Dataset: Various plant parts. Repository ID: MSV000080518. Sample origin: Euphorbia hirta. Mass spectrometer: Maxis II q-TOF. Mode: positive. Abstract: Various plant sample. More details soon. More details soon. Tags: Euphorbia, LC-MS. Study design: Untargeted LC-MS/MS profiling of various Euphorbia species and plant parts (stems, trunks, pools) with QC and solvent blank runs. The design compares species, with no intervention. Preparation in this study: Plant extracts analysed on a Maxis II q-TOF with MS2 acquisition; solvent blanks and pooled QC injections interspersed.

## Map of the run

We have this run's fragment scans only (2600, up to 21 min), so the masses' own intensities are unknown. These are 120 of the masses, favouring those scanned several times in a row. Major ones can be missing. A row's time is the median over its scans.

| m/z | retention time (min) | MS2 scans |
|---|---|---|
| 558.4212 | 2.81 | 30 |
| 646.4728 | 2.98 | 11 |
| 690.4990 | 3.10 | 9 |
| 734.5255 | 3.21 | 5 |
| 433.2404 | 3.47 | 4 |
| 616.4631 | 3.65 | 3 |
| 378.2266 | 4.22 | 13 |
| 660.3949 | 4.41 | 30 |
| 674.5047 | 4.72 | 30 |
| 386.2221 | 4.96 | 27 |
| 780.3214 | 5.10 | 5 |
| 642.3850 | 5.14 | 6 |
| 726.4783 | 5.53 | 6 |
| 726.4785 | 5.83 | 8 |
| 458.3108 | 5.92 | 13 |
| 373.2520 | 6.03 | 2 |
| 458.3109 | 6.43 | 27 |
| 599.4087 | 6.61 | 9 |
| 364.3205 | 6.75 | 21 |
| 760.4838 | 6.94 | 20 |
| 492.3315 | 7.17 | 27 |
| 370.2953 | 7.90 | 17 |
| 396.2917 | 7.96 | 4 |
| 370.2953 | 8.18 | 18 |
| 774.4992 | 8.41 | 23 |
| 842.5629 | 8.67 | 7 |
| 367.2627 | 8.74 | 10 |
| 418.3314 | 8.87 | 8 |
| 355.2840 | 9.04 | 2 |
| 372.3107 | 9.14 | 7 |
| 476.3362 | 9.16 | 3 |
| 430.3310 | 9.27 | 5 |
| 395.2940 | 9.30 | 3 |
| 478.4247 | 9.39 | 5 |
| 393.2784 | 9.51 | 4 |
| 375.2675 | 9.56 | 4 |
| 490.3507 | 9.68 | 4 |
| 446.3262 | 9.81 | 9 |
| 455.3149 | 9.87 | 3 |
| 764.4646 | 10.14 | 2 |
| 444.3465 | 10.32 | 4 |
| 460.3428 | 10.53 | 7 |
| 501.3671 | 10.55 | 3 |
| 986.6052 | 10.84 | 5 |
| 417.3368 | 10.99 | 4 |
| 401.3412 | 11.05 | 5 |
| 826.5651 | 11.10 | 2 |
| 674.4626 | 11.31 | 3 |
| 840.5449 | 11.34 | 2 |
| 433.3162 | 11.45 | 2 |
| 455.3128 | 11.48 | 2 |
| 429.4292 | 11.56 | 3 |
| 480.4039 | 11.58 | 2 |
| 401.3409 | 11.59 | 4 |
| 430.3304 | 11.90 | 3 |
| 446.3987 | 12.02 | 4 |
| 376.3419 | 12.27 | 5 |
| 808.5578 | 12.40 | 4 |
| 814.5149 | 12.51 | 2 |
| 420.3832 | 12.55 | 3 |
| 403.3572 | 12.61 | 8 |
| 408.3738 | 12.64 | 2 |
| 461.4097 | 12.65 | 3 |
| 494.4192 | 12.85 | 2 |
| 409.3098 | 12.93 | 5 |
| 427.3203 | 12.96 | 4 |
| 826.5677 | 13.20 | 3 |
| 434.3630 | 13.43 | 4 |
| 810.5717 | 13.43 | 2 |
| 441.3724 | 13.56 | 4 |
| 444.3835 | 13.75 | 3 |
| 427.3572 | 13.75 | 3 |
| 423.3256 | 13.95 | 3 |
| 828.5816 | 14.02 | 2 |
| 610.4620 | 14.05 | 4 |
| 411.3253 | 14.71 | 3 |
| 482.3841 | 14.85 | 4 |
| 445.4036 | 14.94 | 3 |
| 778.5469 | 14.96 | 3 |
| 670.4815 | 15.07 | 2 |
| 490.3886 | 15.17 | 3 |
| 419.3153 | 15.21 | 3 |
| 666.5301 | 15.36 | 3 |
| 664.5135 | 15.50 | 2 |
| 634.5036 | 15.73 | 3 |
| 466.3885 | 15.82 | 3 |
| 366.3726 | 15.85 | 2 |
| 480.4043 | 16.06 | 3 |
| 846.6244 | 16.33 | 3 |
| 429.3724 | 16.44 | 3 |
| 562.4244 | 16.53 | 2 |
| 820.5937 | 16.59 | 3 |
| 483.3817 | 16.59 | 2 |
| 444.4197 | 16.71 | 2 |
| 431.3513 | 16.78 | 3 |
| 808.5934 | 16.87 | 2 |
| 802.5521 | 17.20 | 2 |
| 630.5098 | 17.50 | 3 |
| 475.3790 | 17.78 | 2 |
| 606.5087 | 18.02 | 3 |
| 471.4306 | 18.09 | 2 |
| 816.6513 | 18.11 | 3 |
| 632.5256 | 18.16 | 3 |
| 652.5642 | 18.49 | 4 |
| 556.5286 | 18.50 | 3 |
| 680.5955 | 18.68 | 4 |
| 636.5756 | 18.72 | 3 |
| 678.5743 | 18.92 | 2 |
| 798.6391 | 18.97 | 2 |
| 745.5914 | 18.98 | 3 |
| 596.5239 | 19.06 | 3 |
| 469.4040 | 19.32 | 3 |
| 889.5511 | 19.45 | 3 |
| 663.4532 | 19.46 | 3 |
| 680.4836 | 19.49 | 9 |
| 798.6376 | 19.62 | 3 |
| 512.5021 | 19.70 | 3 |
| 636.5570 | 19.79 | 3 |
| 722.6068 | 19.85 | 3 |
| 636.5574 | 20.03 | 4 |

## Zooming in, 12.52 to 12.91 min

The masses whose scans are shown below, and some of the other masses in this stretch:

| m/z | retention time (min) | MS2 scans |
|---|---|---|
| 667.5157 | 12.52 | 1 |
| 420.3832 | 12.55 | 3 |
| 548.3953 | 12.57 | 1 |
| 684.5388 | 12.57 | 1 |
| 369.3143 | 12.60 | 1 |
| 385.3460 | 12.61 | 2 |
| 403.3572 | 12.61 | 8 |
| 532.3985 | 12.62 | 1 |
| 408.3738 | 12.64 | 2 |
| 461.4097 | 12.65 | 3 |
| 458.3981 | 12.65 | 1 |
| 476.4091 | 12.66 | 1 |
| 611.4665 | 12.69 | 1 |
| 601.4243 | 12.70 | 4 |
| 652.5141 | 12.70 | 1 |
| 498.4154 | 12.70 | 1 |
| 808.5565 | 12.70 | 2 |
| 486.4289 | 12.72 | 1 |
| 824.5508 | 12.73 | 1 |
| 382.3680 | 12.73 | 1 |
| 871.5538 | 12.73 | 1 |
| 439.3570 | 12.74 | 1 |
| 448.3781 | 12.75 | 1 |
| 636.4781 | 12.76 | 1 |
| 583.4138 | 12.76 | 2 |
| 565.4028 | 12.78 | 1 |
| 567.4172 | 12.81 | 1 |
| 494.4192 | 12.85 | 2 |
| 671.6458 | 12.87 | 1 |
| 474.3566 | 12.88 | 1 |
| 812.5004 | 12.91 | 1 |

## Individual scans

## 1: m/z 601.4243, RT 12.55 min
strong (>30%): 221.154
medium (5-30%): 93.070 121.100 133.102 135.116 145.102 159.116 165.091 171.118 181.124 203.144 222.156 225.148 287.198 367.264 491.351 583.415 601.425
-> The ion is C40H57O4+. (p = 1.00). Likely class: Prenol lipids.
Peaks: 93.070 C7H9+ | 145.102 C11H13+ | 159.116 C12H15+ | 165.091 C10H13O2+ | 221.154 C14H21O2+ | 225.148 C13H21O3+ | 491.351 C33H47O3+ | 583.415 C40H55O3+ (loss of H2O) | 601.425 C40H57O4+ precursor

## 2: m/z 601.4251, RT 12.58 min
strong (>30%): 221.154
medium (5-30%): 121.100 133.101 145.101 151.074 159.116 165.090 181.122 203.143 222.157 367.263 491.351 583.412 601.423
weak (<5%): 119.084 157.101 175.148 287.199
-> The ion is C40H57O4+. (p = 1.00). Likely class: Prenol lipids.
Peaks: 145.101 C11H13+ | 151.074 C9H11O2+ | 157.101 C12H13+ | 159.116 C12H15+ | 165.090 C10H13O2+ | 175.148 C13H19+ | 181.122 C11H17O2+ | 203.143 C14H19O+ | 221.154 C14H21O2+ | 287.199 C19H27O2+ | 367.263 C25H35O2+ | 491.351 C33H47O3+ | 583.412 C40H55O3+ (loss of H2O) | 601.423 C40H57O4+ precursor

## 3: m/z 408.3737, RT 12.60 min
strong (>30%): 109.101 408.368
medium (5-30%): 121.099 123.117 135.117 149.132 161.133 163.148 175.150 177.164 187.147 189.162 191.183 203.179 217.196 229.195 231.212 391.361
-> Low-mass fragments fit 163.148 C12H19+, 109.101 C8H13+.

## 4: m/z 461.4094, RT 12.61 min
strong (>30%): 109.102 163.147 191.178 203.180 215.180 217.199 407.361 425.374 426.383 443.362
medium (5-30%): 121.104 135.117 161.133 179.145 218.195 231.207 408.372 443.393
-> Low-mass fragments fit 163.147 C12H19+.

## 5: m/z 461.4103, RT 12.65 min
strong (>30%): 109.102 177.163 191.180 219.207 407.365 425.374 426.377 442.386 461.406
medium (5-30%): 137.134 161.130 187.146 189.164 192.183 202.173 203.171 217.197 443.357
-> Unknown.

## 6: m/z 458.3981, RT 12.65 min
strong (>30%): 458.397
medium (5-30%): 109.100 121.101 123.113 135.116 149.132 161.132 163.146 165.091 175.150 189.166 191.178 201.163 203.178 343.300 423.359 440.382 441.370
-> The ion is C30H52NO2+.

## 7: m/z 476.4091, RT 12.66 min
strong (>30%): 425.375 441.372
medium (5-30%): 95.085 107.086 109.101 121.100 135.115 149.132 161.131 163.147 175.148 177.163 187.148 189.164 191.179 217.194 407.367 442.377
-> Ion C30H54NO3+, likely [M+NH4]+ of C30H50O3; structure open. (p = 0.96).
Peaks: 95.085 C7H11+ | 107.086 C8H11+ | 109.101 C8H13+ | 175.148 C13H19+ | 177.163 C13H21+ | 187.148 C14H19+ | 189.164 C14H21+ | 191.179 C14H23+ | 441.372 C30H49O2+ (loss of H2O + NH3)

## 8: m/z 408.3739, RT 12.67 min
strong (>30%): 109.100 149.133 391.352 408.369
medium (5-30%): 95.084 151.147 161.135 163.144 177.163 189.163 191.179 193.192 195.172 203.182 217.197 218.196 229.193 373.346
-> Low-mass fragments fit 163.144 C7H19N2O2+.

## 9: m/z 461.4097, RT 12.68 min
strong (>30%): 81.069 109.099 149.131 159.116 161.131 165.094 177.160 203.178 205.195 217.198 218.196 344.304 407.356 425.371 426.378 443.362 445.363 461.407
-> Low-mass fragments fit 81.069 C6H9+.

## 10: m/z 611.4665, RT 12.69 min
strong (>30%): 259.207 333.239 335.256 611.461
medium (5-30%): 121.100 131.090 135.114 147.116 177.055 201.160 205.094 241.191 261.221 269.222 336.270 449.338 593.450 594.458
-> Low-mass fragments fit 147.116 C11H15+.

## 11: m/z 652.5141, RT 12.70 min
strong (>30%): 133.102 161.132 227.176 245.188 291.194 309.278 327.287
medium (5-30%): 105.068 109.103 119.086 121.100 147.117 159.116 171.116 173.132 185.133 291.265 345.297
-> Low-mass fragments fit 173.132 C13H17+, 171.116 C13H15+, 159.116 C12H15+, 147.117 C11H15+, 119.086 C9H11+.

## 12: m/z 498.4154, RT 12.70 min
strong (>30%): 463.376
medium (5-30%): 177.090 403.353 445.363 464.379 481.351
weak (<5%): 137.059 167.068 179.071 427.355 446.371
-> Ion C29H56NO5+, likely [M+NH4]+ of C29H52O5; structure open. This scan alone may not settle the call. (p = 0.86).
Peaks: 177.090 C11H13O2+ | 463.376 C29H51O4+ (loss of H2O + NH3)

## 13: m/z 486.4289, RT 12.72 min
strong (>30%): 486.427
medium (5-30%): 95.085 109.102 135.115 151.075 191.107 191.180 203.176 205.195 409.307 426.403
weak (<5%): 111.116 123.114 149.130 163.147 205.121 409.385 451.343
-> Best ion formula, uncertain: C32H56NO2+. This scan alone may not settle the call.

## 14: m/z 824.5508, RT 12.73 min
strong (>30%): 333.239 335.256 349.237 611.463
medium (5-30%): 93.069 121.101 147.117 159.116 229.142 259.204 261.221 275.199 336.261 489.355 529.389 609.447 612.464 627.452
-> Low-mass fragments fit 159.116 C12H15+.

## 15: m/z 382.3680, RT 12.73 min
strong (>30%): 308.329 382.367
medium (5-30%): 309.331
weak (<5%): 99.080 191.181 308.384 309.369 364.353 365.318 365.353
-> The ion is C24H48NO2+. (p = 0.94).
Peaks: 308.329 C21H42N+ (loss of C3H6O2) | 382.367 C24H48NO2+ precursor

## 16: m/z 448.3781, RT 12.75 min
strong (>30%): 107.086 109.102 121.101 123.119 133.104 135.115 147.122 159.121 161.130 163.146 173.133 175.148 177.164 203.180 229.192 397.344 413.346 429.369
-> The ion is C28H50NO3+. This scan alone may not settle the call.

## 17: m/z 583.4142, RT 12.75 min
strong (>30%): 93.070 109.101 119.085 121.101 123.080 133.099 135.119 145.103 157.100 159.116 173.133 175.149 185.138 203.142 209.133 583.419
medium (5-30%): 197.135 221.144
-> Low-mass fragments fit 173.133 C13H17+, 159.116 C12H15+, 157.100 C12H13+, 119.085 C9H11+, 109.101 C8H13+, 93.070 C7H9+.

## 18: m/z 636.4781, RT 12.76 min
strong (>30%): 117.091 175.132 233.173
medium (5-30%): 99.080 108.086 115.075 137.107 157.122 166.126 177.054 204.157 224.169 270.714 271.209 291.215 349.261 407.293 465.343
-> Low-mass fragments fit 157.122 C9H17O2+, 137.107 C8H13N2+, 117.091 C6H13O2+, 115.075 C6H11O2+, 99.080 C6H11O+.

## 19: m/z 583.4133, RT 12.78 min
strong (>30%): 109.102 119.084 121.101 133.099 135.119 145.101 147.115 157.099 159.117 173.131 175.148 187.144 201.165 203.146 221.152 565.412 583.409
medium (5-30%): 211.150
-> Low-mass fragments fit 159.117 C12H15+, 145.101 C11H13+.

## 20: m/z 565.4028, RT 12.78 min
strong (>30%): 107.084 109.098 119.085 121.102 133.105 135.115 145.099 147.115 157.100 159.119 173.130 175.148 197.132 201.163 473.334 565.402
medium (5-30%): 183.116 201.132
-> The ion is C40H53O2+. This ion alone may not settle the call.

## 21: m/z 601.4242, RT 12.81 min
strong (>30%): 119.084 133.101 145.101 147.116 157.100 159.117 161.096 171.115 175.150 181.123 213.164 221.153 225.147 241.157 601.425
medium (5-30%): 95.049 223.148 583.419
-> The ion is C40H57O4+. (p = 1.00). Likely class: Prenol lipids.
Peaks: 95.049 C6H7O+ | 119.084 C9H11+ | 145.101 C11H13+ | 147.116 C11H15+ | 157.100 C12H13+ | 159.117 C12H15+ | 161.096 C11H13O+ | 181.123 C11H17O2+ | 213.164 C16H21+ | 221.153 C14H21O2+ | 223.148 C17H19+ | 225.147 C13H21O3+ | 241.157 C17H21O+ | 601.425 C40H57O4+ precursor

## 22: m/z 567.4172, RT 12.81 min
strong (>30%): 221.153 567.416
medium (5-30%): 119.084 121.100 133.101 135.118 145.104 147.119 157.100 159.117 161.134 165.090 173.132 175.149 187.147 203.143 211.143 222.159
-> Ion C40H55O2+, likely [M+H]+ of C40H54O2; structure open. (p = 0.79). Likely class: Prenol lipids. This scan alone may not settle the call.
Peaks: 157.100 C12H13+ | 159.117 C12H15+ | 165.090 C10H13O2+ | 173.132 C13H17+ | 187.147 C14H19+ | 203.143 C14H19O+ | 221.153 C14H21O2+ | 567.416 C40H55O2+ precursor

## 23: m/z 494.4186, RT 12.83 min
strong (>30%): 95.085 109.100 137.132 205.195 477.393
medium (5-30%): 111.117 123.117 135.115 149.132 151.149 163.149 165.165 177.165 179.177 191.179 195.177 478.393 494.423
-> Ion C30H56NO4+, likely [M+NH4]+ of C30H52O4; structure open. (p = 0.88).
Peaks: 95.085 C7H11+ | 109.100 C8H13+ | 111.117 C8H15+ | 137.132 C10H17+ | 151.149 C11H19+ | 191.179 C14H23+ | 205.195 C15H25+ | 477.393 C30H53O4+ (loss of NH3) | 494.423 C30H56NO4+ precursor

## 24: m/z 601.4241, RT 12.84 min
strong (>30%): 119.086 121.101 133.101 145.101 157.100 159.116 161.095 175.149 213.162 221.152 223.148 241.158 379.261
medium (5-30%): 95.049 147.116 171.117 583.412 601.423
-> The ion is C40H57O4+. (p = 1.00). Likely class: Prenol lipids.
Peaks: 95.049 C6H7O+ | 119.086 C9H11+ | 145.101 C11H13+ | 147.116 C11H15+ | 157.100 C12H13+ | 159.116 C12H15+ | 161.095 C11H13O+ | 171.117 C13H15+ | 175.149 C13H19+ | 221.152 C14H21O2+ | 223.148 C17H19+ | 241.158 C17H21O+ | 583.412 C40H55O3+ (loss of H2O) | 601.423 C40H57O4+ precursor

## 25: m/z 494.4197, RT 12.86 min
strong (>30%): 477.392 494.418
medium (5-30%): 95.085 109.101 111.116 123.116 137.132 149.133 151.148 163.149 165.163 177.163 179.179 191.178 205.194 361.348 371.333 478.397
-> The ion is C30H56NO4+. (p = 0.94).
Peaks: 95.085 C7H11+ | 109.101 C8H13+ | 111.116 C8H15+ | 137.132 C10H17+ | 151.148 C11H19+ | 165.163 C12H21+ | 177.163 C13H21+ | 179.179 C13H23+ | 191.178 C14H23+ | 477.392 C30H53O4+ (loss of NH3) | 494.418 C30H56NO4+ precursor

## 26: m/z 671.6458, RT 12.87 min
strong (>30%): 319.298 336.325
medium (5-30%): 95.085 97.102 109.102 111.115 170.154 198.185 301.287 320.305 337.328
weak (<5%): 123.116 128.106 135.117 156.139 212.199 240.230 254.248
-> The ion is C44H83N2O2+. (p = 0.98).
Peaks: 95.085 C7H11+ | 97.102 C7H13+ | 128.106 C7H14NO+ | 156.139 C9H18NO+ | 170.154 C10H20NO+ | 198.185 C12H24NO+ | 254.248 C16H32NO+ | 319.298 C22H39O+ | 336.325 C22H42NO+

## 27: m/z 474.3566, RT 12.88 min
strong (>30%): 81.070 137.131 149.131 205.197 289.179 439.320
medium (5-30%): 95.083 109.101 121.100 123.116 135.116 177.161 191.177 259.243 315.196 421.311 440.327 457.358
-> Ion C29H48NO4+, likely [M+NH4]+ of C29H44O4; structure open. (p = 0.94).
Peaks: 81.070 C6H9+ | 109.101 C8H13+ | 137.131 C10H17+ | 289.179 C18H25O3+ | 421.311 C29H41O2+ (loss of 2 H2O + NH3) | 439.320 C29H43O3+ (loss of H2O + NH3) | 440.327 C29H44O3+•

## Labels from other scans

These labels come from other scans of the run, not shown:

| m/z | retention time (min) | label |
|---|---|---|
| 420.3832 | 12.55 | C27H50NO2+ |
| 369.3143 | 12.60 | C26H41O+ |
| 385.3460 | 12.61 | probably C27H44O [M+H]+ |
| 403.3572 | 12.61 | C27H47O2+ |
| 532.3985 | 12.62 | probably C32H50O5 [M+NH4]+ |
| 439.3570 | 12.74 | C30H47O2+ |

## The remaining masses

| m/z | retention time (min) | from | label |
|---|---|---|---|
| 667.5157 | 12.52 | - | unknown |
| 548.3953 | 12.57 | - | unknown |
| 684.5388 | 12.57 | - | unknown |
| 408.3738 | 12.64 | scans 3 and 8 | unknown |
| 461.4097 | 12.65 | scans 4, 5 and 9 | unknown |
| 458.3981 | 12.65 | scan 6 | probably C30H52NO2+ |
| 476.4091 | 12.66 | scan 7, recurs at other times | probably C30H50O3 [M+NH4]+ (perhaps background, or a peak's tail) |
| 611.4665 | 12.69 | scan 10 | unknown |
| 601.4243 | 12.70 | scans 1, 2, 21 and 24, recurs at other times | C40H57O4+ (perhaps background, or a peak's tail) |
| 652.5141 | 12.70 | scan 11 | unknown |
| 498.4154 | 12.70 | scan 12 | probably C29H52O5 [M+NH4]+ |
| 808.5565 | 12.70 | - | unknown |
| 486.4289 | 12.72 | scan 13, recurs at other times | tentatively C32H56NO2+ (perhaps background, or a peak's tail) |
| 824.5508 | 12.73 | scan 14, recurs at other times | unknown (perhaps background, or a peak's tail) |
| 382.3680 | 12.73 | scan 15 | C24H48NO2+ |
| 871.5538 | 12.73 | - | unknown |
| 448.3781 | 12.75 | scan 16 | probably C28H50NO3+ |
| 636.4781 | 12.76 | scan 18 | unknown |
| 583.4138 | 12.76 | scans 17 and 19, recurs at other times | unknown (perhaps background, or a peak's tail) |
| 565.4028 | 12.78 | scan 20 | probably C40H53O2+ |
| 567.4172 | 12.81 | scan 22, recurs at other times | probably C40H54O2 [M+H]+ (perhaps background, or a peak's tail) |
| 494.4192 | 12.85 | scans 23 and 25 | probably C30H52O4 [M+NH4]+ |
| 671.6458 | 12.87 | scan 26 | C44H83N2O2+ |
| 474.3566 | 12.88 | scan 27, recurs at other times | probably C29H44O4 [M+NH4]+ (perhaps background, or a peak's tail) |
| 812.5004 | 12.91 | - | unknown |